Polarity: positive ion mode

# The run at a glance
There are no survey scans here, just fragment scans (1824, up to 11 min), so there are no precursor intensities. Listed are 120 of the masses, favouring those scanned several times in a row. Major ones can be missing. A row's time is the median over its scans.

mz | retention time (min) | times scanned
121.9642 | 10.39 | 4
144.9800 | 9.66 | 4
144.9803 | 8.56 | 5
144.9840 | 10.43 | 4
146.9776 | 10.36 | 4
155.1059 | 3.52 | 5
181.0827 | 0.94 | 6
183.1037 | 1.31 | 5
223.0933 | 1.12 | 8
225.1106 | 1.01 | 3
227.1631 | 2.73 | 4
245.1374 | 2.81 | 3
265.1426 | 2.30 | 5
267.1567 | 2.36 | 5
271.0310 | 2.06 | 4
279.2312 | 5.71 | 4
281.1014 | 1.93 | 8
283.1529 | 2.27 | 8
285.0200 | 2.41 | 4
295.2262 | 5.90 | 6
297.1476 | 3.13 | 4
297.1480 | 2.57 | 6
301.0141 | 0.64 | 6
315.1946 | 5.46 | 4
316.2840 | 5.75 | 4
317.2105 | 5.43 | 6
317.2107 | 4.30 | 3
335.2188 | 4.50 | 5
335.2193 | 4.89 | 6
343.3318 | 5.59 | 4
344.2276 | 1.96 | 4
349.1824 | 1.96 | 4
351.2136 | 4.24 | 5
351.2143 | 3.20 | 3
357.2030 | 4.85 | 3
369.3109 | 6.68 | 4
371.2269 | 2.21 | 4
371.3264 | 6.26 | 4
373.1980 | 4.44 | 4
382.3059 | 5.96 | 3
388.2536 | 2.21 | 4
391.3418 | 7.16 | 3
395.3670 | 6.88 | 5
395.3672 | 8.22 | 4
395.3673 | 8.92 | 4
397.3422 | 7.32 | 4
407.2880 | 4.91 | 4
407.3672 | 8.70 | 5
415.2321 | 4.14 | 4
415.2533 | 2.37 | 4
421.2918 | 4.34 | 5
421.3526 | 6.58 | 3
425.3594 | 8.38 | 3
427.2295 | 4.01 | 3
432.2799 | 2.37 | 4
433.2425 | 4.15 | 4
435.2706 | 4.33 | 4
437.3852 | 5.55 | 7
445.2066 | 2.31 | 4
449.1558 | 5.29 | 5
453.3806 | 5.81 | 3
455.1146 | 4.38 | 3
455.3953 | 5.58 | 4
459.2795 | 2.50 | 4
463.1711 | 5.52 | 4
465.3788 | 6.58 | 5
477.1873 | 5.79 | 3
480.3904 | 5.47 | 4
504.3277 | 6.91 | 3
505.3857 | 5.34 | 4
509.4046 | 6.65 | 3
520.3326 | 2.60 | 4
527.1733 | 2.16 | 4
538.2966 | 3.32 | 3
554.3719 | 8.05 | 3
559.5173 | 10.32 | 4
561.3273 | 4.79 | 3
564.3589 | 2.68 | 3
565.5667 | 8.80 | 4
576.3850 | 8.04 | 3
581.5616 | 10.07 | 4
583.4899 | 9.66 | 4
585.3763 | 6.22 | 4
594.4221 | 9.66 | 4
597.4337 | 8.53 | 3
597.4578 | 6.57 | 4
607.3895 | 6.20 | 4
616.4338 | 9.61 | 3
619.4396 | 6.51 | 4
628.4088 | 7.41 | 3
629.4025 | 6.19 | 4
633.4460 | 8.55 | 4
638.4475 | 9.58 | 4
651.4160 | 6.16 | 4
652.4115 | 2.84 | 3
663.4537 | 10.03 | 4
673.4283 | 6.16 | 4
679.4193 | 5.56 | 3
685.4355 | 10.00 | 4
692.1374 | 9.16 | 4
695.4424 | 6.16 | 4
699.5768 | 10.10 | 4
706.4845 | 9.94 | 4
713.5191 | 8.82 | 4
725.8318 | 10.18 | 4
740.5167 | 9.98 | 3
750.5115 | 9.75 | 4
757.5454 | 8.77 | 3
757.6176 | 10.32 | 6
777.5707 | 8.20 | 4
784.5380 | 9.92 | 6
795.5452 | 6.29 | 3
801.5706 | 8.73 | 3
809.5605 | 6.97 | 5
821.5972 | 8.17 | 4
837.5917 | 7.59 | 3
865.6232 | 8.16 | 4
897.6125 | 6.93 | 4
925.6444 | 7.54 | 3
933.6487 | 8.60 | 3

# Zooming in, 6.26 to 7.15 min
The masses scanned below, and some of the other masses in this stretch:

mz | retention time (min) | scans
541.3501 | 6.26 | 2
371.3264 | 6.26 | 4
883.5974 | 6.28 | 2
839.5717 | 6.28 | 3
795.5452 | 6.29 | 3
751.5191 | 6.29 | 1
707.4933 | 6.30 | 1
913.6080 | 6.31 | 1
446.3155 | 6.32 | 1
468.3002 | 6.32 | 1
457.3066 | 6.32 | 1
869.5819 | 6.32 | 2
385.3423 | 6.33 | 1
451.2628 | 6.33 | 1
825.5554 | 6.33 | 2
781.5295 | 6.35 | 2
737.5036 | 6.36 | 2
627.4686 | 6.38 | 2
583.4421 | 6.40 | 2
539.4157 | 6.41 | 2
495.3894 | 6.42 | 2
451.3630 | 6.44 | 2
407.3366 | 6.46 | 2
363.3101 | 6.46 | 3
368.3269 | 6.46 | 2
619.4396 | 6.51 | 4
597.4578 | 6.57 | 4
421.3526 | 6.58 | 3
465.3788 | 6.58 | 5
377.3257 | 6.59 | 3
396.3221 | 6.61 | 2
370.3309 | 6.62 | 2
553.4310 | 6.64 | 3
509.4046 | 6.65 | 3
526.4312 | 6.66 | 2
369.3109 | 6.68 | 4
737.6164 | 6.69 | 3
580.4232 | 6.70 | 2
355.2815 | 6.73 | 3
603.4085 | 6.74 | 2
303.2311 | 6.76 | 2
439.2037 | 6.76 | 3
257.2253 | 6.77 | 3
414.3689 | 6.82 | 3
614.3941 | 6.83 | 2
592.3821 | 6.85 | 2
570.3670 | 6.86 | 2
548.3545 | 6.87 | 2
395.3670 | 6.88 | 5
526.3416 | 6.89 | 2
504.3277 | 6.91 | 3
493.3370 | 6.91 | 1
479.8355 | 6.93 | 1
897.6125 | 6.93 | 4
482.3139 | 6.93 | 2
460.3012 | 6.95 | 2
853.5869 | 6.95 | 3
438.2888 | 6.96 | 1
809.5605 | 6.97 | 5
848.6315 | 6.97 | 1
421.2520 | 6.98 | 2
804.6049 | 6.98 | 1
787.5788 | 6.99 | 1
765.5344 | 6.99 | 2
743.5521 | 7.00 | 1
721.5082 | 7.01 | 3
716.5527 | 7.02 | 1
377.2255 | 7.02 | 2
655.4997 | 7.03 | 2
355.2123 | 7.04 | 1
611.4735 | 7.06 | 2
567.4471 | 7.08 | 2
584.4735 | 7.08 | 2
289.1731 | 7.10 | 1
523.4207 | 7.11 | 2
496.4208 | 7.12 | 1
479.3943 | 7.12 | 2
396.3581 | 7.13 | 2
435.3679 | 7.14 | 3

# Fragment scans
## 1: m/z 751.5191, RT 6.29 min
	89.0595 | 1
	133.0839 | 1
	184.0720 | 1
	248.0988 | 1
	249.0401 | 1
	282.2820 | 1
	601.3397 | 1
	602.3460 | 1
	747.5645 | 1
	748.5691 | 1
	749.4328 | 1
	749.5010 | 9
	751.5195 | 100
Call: Best ion formula, uncertain: C43H77O6P2+. This scan alone may not settle the call.

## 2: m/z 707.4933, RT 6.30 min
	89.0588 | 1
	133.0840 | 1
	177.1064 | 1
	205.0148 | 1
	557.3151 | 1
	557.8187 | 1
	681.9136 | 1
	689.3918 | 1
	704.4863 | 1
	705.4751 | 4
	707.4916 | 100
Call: Best ion formula, uncertain: C46H69NaO2P+. This scan alone may not settle the call.

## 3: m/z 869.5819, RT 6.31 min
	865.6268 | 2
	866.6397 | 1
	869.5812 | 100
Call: Best ion formula, uncertain: C42H86NaO16+. This ion alone may not settle the call.

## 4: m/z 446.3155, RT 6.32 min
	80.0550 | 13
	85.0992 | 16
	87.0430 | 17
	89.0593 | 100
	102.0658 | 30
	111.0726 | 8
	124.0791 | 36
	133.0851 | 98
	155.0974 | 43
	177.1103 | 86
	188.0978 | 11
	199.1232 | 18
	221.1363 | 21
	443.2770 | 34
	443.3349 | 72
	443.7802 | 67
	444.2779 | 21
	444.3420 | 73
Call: By mass alone: 102.0658 C3H8N3O+, 89.0593 C4H9O2+. No formula scored well. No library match.

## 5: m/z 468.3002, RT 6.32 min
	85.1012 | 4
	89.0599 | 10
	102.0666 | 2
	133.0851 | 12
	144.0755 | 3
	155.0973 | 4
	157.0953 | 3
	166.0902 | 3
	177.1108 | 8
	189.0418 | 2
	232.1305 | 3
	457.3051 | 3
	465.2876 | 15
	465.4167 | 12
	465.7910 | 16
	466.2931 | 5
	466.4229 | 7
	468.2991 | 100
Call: By mass alone: 89.0599 C4H9O2+, 85.1012 C6H13+. No formula scored well. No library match.

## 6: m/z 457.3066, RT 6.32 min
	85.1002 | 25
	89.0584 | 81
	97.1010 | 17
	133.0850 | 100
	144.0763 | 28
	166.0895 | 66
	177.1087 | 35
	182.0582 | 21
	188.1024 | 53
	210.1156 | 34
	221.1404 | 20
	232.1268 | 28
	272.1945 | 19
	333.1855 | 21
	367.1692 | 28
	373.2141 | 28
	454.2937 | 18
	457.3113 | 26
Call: By mass alone: 144.0763 C5H10N3O2+, 97.1010 C7H13+. No formula scored well. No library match.

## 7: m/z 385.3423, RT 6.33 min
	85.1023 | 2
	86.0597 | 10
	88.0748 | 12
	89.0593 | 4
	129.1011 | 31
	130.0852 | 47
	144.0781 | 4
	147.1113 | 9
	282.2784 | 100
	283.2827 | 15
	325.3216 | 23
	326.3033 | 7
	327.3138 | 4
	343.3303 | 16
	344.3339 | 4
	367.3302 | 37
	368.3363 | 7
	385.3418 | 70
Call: Likely formula C22H44N2O3 ([M+H]+, ion C22H45N2O3+). Confidence 0.99. Class: Carboxylic acids and derivatives.
Annotated peaks:
385.3418 C22H45N2O3+ (precursor)
367.3302 C22H43N2O2+ loss of H2O
343.3303 C20H43N2O2+ loss of C2H2O
326.3033 C20H40NO2+ loss of C2H5NO
325.3216 C20H41N2O+ loss of C2H4O2
282.2784 C18H36NO+
130.0852 C6H12NO2+
129.1011 C6H13N2O+
88.0748 C4H10NO+
86.0597 C4H8NO+
Chance of each structure for C22H44N2O3 [M+H]+:
CCCCCCCCCCCCCCCC(=O)NCCN(CCO)C(C)=O (in silico), p=0.16
not listed, p=0.84

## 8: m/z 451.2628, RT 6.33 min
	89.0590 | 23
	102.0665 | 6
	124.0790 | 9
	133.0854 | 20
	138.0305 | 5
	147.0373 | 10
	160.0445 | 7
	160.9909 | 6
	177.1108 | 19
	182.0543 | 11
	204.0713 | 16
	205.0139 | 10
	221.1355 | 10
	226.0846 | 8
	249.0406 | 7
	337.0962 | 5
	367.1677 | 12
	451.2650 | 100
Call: By mass alone: 89.0590 C4H9O2+. No formula scored well. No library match.

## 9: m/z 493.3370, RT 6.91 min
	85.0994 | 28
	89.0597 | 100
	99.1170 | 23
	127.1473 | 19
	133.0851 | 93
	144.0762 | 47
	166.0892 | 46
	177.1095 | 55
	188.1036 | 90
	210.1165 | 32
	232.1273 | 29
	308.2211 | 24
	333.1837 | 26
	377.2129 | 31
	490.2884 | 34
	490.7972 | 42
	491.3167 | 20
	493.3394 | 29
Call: Best ion formula, uncertain: C25H49O9+. Much of the strong signal is not assigned to this ion.

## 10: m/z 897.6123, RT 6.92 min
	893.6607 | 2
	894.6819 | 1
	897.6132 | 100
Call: Best ion formula, uncertain: C44H90NaO16+. This ion alone may not settle the call.

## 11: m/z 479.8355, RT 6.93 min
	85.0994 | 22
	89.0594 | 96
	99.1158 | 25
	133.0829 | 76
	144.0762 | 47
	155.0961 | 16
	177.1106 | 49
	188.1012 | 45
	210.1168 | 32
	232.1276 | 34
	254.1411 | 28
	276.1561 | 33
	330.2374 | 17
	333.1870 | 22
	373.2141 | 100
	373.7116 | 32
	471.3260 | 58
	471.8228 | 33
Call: By mass alone: 144.0762 C5H10N3O2+, 89.0594 C4H9O2+. No formula scored well. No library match.

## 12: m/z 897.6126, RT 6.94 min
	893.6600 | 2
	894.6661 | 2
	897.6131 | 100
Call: Best ion formula, uncertain: C44H90NaO16+. This ion alone may not settle the call.

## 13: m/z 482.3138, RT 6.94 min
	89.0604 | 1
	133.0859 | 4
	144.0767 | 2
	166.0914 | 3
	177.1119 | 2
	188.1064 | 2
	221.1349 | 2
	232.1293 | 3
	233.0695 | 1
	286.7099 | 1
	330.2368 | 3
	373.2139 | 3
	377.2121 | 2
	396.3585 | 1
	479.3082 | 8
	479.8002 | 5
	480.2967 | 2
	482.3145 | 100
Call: By mass alone: 144.0767 C5H10N3O2+, 133.0859 C6H13O3+. No formula scored well. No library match.

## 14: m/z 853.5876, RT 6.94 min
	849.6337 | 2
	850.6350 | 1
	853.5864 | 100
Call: Best ion formula, uncertain: C42H86NaO15+. This ion alone may not settle the call.

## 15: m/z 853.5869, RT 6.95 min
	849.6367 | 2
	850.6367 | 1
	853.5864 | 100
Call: Best ion formula, uncertain: C42H86NaO15+. This ion alone may not settle the call.

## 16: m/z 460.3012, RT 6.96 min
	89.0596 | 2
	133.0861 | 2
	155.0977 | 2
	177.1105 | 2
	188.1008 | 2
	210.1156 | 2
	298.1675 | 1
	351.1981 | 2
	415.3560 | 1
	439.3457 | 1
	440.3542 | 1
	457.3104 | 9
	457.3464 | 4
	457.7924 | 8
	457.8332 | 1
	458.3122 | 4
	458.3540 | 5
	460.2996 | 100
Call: By mass alone: 133.0861 C6H13O3+, 89.0596 C4H9O2+. No formula scored well. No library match.

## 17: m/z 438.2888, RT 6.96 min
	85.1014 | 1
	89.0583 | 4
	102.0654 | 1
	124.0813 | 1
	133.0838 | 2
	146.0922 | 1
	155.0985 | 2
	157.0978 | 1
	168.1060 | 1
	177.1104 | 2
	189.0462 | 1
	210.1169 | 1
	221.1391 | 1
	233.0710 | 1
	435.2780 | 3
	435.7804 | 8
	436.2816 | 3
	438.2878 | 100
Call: By mass alone: 146.0922 C5H12N3O2+, 102.0654 C3H8N3O+, 85.1014 C6H13+. No formula scored well. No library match.

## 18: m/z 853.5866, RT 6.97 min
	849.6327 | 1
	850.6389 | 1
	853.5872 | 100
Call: Best ion formula, uncertain: C42H86NaO15+. This ion alone may not settle the call.

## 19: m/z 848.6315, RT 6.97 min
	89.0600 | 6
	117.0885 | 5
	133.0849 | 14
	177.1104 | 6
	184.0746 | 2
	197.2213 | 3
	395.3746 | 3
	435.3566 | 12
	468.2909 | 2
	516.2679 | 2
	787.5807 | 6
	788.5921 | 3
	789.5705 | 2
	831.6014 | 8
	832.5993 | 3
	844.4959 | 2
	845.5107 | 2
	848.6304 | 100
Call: Best ion formula, uncertain: C42H90NO15+. This scan alone may not settle the call. Confidence 0.73.
Annotated peaks:
848.6304 C42H90NO15+ (precursor)
832.5993 C41H86NO15+ loss of CH4
831.6014 C42H87O15+ loss of NH3
184.0746 C12H10NO+
133.0849 C6H13O3+
89.0600 C4H9O2+

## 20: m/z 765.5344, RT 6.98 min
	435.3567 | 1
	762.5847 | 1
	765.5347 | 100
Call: Best ion formula, uncertain: C38H78NaO13+. This ion alone may not settle the call.

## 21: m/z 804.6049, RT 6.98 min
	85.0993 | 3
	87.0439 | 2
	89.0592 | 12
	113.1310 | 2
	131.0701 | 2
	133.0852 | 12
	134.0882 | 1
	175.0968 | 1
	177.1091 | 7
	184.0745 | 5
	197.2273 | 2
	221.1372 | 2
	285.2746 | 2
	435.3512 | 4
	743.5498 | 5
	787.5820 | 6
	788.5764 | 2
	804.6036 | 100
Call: By mass alone: 131.0701 C6H11O3+, 89.0592 C4H9O2+, 87.0439 C4H7O2+. No formula scored well. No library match.

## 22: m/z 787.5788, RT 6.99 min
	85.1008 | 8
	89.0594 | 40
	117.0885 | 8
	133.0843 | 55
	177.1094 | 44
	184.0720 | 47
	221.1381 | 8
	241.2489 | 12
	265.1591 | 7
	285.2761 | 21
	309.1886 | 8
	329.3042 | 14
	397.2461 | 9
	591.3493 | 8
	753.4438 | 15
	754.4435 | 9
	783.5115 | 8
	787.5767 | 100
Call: By mass alone: 89.0594 C4H9O2+, 85.1008 C6H13+. No formula scored well. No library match.

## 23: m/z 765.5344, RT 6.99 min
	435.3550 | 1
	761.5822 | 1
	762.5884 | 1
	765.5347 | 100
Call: Best ion formula, uncertain: C38H78NaO13+. This ion alone may not settle the call.

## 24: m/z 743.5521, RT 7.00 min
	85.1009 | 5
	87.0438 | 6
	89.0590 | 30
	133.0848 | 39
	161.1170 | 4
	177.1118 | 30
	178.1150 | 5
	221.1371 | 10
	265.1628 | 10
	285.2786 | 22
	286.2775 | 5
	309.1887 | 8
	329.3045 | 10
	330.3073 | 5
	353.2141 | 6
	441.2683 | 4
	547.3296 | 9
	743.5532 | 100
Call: Likely formula C38H78O13 ([M+H]+, ion C38H79O13+). Confidence 0.81. Class: Organooxygen compounds.
Annotated peaks:
743.5532 C38H79O13+ (precursor)
547.3296 C24H51O13+
441.2683 C20H41O10+
329.3045 C20H41O3+
285.2786 C18H37O2+
221.1371 C10H21O5+
177.1118 C8H17O4+
161.1170 C8H17O3+
133.0848 C6H13O3+
89.0590 C4H9O2+
87.0438 C4H7O2+
85.1009 C6H13+
Chance of each structure for C38H78O13 [M+H]+:
CCCCCCCCCCCCCCOCCOCCOCCOCCOCCOCCOCCOCCOCCOCCOCCOCCO, p=0.46
not listed, p=0.54

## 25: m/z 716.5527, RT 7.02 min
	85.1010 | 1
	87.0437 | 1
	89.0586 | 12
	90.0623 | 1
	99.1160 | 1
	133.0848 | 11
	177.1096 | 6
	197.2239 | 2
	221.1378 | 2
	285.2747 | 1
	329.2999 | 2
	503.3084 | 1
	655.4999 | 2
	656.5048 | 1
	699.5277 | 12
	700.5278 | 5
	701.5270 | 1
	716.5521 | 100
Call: Best ion formula, uncertain: C36H78NO12+. This scan alone may not settle the call.

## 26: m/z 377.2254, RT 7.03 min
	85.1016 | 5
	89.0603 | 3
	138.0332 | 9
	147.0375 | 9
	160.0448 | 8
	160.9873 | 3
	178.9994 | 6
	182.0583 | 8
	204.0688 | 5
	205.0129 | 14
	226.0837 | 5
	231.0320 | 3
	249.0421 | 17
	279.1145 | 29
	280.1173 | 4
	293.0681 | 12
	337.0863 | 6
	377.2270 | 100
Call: By mass alone: 89.0603 C4H9O2+, 85.1016 C6H13+. No formula scored well. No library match.

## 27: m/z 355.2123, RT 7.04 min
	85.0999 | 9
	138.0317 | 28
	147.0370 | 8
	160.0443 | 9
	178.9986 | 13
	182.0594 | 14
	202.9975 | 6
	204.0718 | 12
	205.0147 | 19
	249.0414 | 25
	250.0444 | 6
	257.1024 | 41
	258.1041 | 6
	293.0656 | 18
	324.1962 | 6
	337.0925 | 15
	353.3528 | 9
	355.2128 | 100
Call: No formula scored well. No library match.

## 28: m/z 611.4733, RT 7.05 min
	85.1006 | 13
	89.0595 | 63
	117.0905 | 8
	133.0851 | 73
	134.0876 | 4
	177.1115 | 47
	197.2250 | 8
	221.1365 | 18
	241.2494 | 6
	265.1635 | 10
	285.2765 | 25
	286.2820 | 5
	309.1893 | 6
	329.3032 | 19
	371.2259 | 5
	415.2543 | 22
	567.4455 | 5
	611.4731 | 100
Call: Likely CCCCCCCCCCCCCCOCCOCCOCCOCCOCCOCCOCCOCCOCCO or a close isomer (C32H66O10, [M+H]+). Confidence 0.72. Class: Organooxygen compounds.
Annotated peaks:
611.4731 C32H67O10+ (precursor)
567.4455 C30H63O9+ loss of C2H4O
415.2543 C18H39O10+
371.2259 C16H35O9+
329.3032 C20H41O3+
309.1893 C14H29O7+
265.1635 C12H25O6+
177.1115 C8H17O4+
133.0851 C6H13O3+
117.0905 C6H13O2+
89.0595 C4H9O2+
85.1006 C6H13+

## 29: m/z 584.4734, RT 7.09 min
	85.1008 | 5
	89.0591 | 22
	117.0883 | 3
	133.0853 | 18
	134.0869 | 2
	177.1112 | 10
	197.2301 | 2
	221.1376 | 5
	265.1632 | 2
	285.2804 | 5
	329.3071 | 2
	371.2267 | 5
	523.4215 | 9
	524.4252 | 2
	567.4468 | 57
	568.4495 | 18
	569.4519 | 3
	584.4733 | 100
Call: [M+NH4]+ of C30H62O9; a weak lead is CCCCCCCCCCCCCCOCCOCCOCCOCCOCCOCCOCCOCCO or something close to it. Confidence 0.51. Class: Organooxygen compounds.
Annotated peaks:
584.4733 C30H66NO9+ (precursor)
567.4468 C30H63O9+ loss of NH3
523.4215 C28H59O8+ loss of C2H7NO
371.2267 C16H35O9+
265.1632 C12H25O6+
221.1376 C10H21O5+
177.1112 C8H17O4+
133.0853 C6H13O3+
89.0591 C4H9O2+
85.1008 C6H13+

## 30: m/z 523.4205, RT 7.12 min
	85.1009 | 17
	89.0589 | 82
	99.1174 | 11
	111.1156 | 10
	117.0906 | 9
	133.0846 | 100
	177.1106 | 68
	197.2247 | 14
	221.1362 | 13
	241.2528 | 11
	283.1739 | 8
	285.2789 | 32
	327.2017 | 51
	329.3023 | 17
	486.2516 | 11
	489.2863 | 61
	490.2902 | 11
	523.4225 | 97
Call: Best ion formula, uncertain: C28H59O8+. This scan alone may not settle the call.

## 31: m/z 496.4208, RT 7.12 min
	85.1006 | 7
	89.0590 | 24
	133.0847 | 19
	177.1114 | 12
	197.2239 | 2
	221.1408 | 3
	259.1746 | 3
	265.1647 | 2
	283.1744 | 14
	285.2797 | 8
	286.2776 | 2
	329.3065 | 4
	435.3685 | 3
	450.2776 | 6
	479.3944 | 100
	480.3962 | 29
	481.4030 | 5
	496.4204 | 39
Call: [M+NH4]+ of C26H54O7; a weak lead is 3,6,9,12,15,18-Hexaoxadotriacontan-1-ol, CCCCCCCCCCCCCCOCCOCCOCCOCCOCCOCCO or something close to it. Confidence 0.67. Class: Organooxygen compounds.
Annotated peaks:
496.4204 C26H58NO7+ (precursor)
479.3944 C26H55O7+ loss of NH3
283.1744 C12H27O7+
85.1006 C6H13+

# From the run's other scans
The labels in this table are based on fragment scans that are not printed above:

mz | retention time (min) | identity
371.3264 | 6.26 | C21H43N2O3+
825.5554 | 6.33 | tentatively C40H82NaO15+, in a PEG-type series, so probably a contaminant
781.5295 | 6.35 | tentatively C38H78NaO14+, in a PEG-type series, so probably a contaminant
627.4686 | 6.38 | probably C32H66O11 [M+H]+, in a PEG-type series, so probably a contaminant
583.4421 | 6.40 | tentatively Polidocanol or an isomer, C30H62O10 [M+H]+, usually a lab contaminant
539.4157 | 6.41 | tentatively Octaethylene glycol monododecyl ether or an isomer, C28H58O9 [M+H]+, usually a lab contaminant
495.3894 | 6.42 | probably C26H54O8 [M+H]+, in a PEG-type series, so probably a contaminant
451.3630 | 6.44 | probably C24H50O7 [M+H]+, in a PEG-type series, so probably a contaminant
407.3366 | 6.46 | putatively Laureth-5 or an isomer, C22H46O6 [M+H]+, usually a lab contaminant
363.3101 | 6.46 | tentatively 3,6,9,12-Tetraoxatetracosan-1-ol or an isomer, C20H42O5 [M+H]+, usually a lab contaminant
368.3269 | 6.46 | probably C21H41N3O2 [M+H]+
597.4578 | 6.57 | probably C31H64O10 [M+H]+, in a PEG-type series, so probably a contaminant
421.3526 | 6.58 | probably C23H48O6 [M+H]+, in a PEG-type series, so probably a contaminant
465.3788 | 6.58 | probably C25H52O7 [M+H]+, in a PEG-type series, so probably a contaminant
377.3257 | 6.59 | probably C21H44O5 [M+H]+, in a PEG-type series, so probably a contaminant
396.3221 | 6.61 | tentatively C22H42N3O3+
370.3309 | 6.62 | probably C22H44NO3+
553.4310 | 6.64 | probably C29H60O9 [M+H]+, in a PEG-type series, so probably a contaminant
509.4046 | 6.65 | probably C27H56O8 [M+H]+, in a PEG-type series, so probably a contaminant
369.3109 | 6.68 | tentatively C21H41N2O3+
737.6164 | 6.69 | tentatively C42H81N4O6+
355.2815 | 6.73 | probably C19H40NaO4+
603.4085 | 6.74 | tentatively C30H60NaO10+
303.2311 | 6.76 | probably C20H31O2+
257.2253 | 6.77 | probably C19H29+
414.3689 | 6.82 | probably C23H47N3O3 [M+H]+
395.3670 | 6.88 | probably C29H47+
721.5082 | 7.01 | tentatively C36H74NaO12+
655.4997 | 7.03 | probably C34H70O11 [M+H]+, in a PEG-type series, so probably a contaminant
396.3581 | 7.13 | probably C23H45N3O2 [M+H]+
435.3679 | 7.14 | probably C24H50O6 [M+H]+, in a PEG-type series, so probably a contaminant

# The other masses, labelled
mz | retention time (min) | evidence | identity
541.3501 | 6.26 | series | likely an ethoxylated polymer, in a series with steps of C2H4O
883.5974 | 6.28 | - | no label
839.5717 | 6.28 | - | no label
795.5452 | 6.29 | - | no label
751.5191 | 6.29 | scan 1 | tentatively C43H77O6P2+
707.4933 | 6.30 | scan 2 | tentatively C46H69NaO2P+
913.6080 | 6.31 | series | likely an ethoxylated polymer, in a series with steps of C2H4O
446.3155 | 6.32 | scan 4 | no label
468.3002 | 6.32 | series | likely an ethoxylated polymer, in a series with steps of C2H4O
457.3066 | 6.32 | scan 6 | no label
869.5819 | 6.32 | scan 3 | tentatively C42H86NaO16+, in a PEG-type series, so probably a contaminant
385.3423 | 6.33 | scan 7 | probably C22H44N2O3 [M+H]+
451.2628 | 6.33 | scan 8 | no label
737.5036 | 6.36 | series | likely an ethoxylated polymer, in a series with steps of C2H4O
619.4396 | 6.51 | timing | probably [M+Na]+ of the molecule that gives 597.4578 (C31H64O10), in a PEG-type series, so probably a contaminant
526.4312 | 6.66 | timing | probably [M+NH4]+ of the molecule that gives 509.4046 (C27H56O8), in a PEG-type series, so probably a contaminant
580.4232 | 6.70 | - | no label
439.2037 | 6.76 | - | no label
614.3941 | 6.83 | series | likely an ethoxylated polymer, in a series with steps of C2H4O
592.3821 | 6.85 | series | likely an ethoxylated polymer, in a series with steps of C2H4O
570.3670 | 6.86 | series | likely an ethoxylated polymer, in a series with steps of C2H4O
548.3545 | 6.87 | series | likely an ethoxylated polymer, in a series with steps of C2H4O
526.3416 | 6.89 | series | likely an ethoxylated polymer, in a series with steps of C2H4O
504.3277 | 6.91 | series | likely an ethoxylated polymer, in a series with steps of C2H4O
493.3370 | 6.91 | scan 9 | tentatively C25H49O9+ (the spectrum may be mixed)
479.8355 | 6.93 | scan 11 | no label
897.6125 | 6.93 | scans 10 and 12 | tentatively C44H90NaO16+
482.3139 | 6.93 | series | likely an ethoxylated polymer, in a series with steps of C2H4O
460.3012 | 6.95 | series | likely an ethoxylated polymer, in a series with steps of C2H4O
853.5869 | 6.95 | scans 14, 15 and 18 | tentatively C42H86NaO15+
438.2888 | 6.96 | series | likely an ethoxylated polymer, in a series with steps of C2H4O
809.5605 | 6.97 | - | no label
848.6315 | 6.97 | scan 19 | tentatively C42H90NO15+
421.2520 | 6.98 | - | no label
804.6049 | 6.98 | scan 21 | no label
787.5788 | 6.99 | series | likely an ethoxylated polymer, in a series with steps of C2H4O
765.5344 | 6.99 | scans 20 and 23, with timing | probably [M+Na]+ of the molecule that gives 743.5521 (C38H78O13), in a PEG-type series, so probably a contaminant
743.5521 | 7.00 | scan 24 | probably C38H78O13 [M+H]+, in a PEG-type series, so probably a contaminant
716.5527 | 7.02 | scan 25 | tentatively C36H78NO12+
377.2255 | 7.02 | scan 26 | no label
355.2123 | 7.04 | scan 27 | no label
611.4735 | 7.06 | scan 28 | likely CCCCCCCCCCCCCCOCCOCCOCCOCCOCCOCCOCCOCCOCCO or an isomer, C32H66O10 [M+H]+, usually a lab contaminant
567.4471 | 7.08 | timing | probably [M+H]+ of the molecule that gives 584.4735 (tentatively CCCCCCCCCCCCCCOCCOCCOCCOCCOCCOCCOCCOCCO or an isomer), usually a lab contaminant
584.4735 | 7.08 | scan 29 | tentatively CCCCCCCCCCCCCCOCCOCCOCCOCCOCCOCCOCCOCCO or an isomer, C30H62O9 [M+NH4]+, usually a lab contaminant
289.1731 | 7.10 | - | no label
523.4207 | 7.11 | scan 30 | tentatively C28H59O8+, in a PEG-type series, so probably a contaminant
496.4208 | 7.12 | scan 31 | tentatively 3,6,9,12,15,18-Hexaoxadotriacontan-1-ol or an isomer, C26H54O7 [M+NH4]+, usually a lab contaminant
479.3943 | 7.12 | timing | probably [M+H]+ of the molecule that gives 496.4208 (tentatively 3,6,9,12,15,18-Hexaoxadotriacontan-1-ol or an isomer), usually a lab contaminant

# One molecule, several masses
- At 6.57 min, 2 masses probably come from one molecule, C31H64O10, in a PEG-type series, so probably a contaminant: 597.4578 [M+H]+ and 619.4396 [M+Na]+.
- At 6.65 min, 2 masses probably come from one molecule, C27H56O8, in a PEG-type series, so probably a contaminant: 509.4046 [M+H]+ and 526.4312 [M+NH4]+.
- At 7.00 min, 2 masses probably come from one molecule, C38H78O13, in a PEG-type series, so probably a contaminant: 743.5521 [M+H]+ and 765.5344 [M+Na]+.
- At 7.08 min, 2 masses probably come from one molecule, tentatively CCCCCCCCCCCCCCOCCOCCOCCOCCOCCOCCOCCOCCO or an isomer (C30H62O9), usually a lab contaminant: 584.4735 [M+NH4]+ and 567.4471 [M+H]+.
- At 7.12 min, 2 masses probably come from one molecule, tentatively 3,6,9,12,15,18-Hexaoxadotriacontan-1-ol or an isomer (C26H54O7), usually a lab contaminant: 496.4208 [M+NH4]+ and 479.3943 [M+H]+.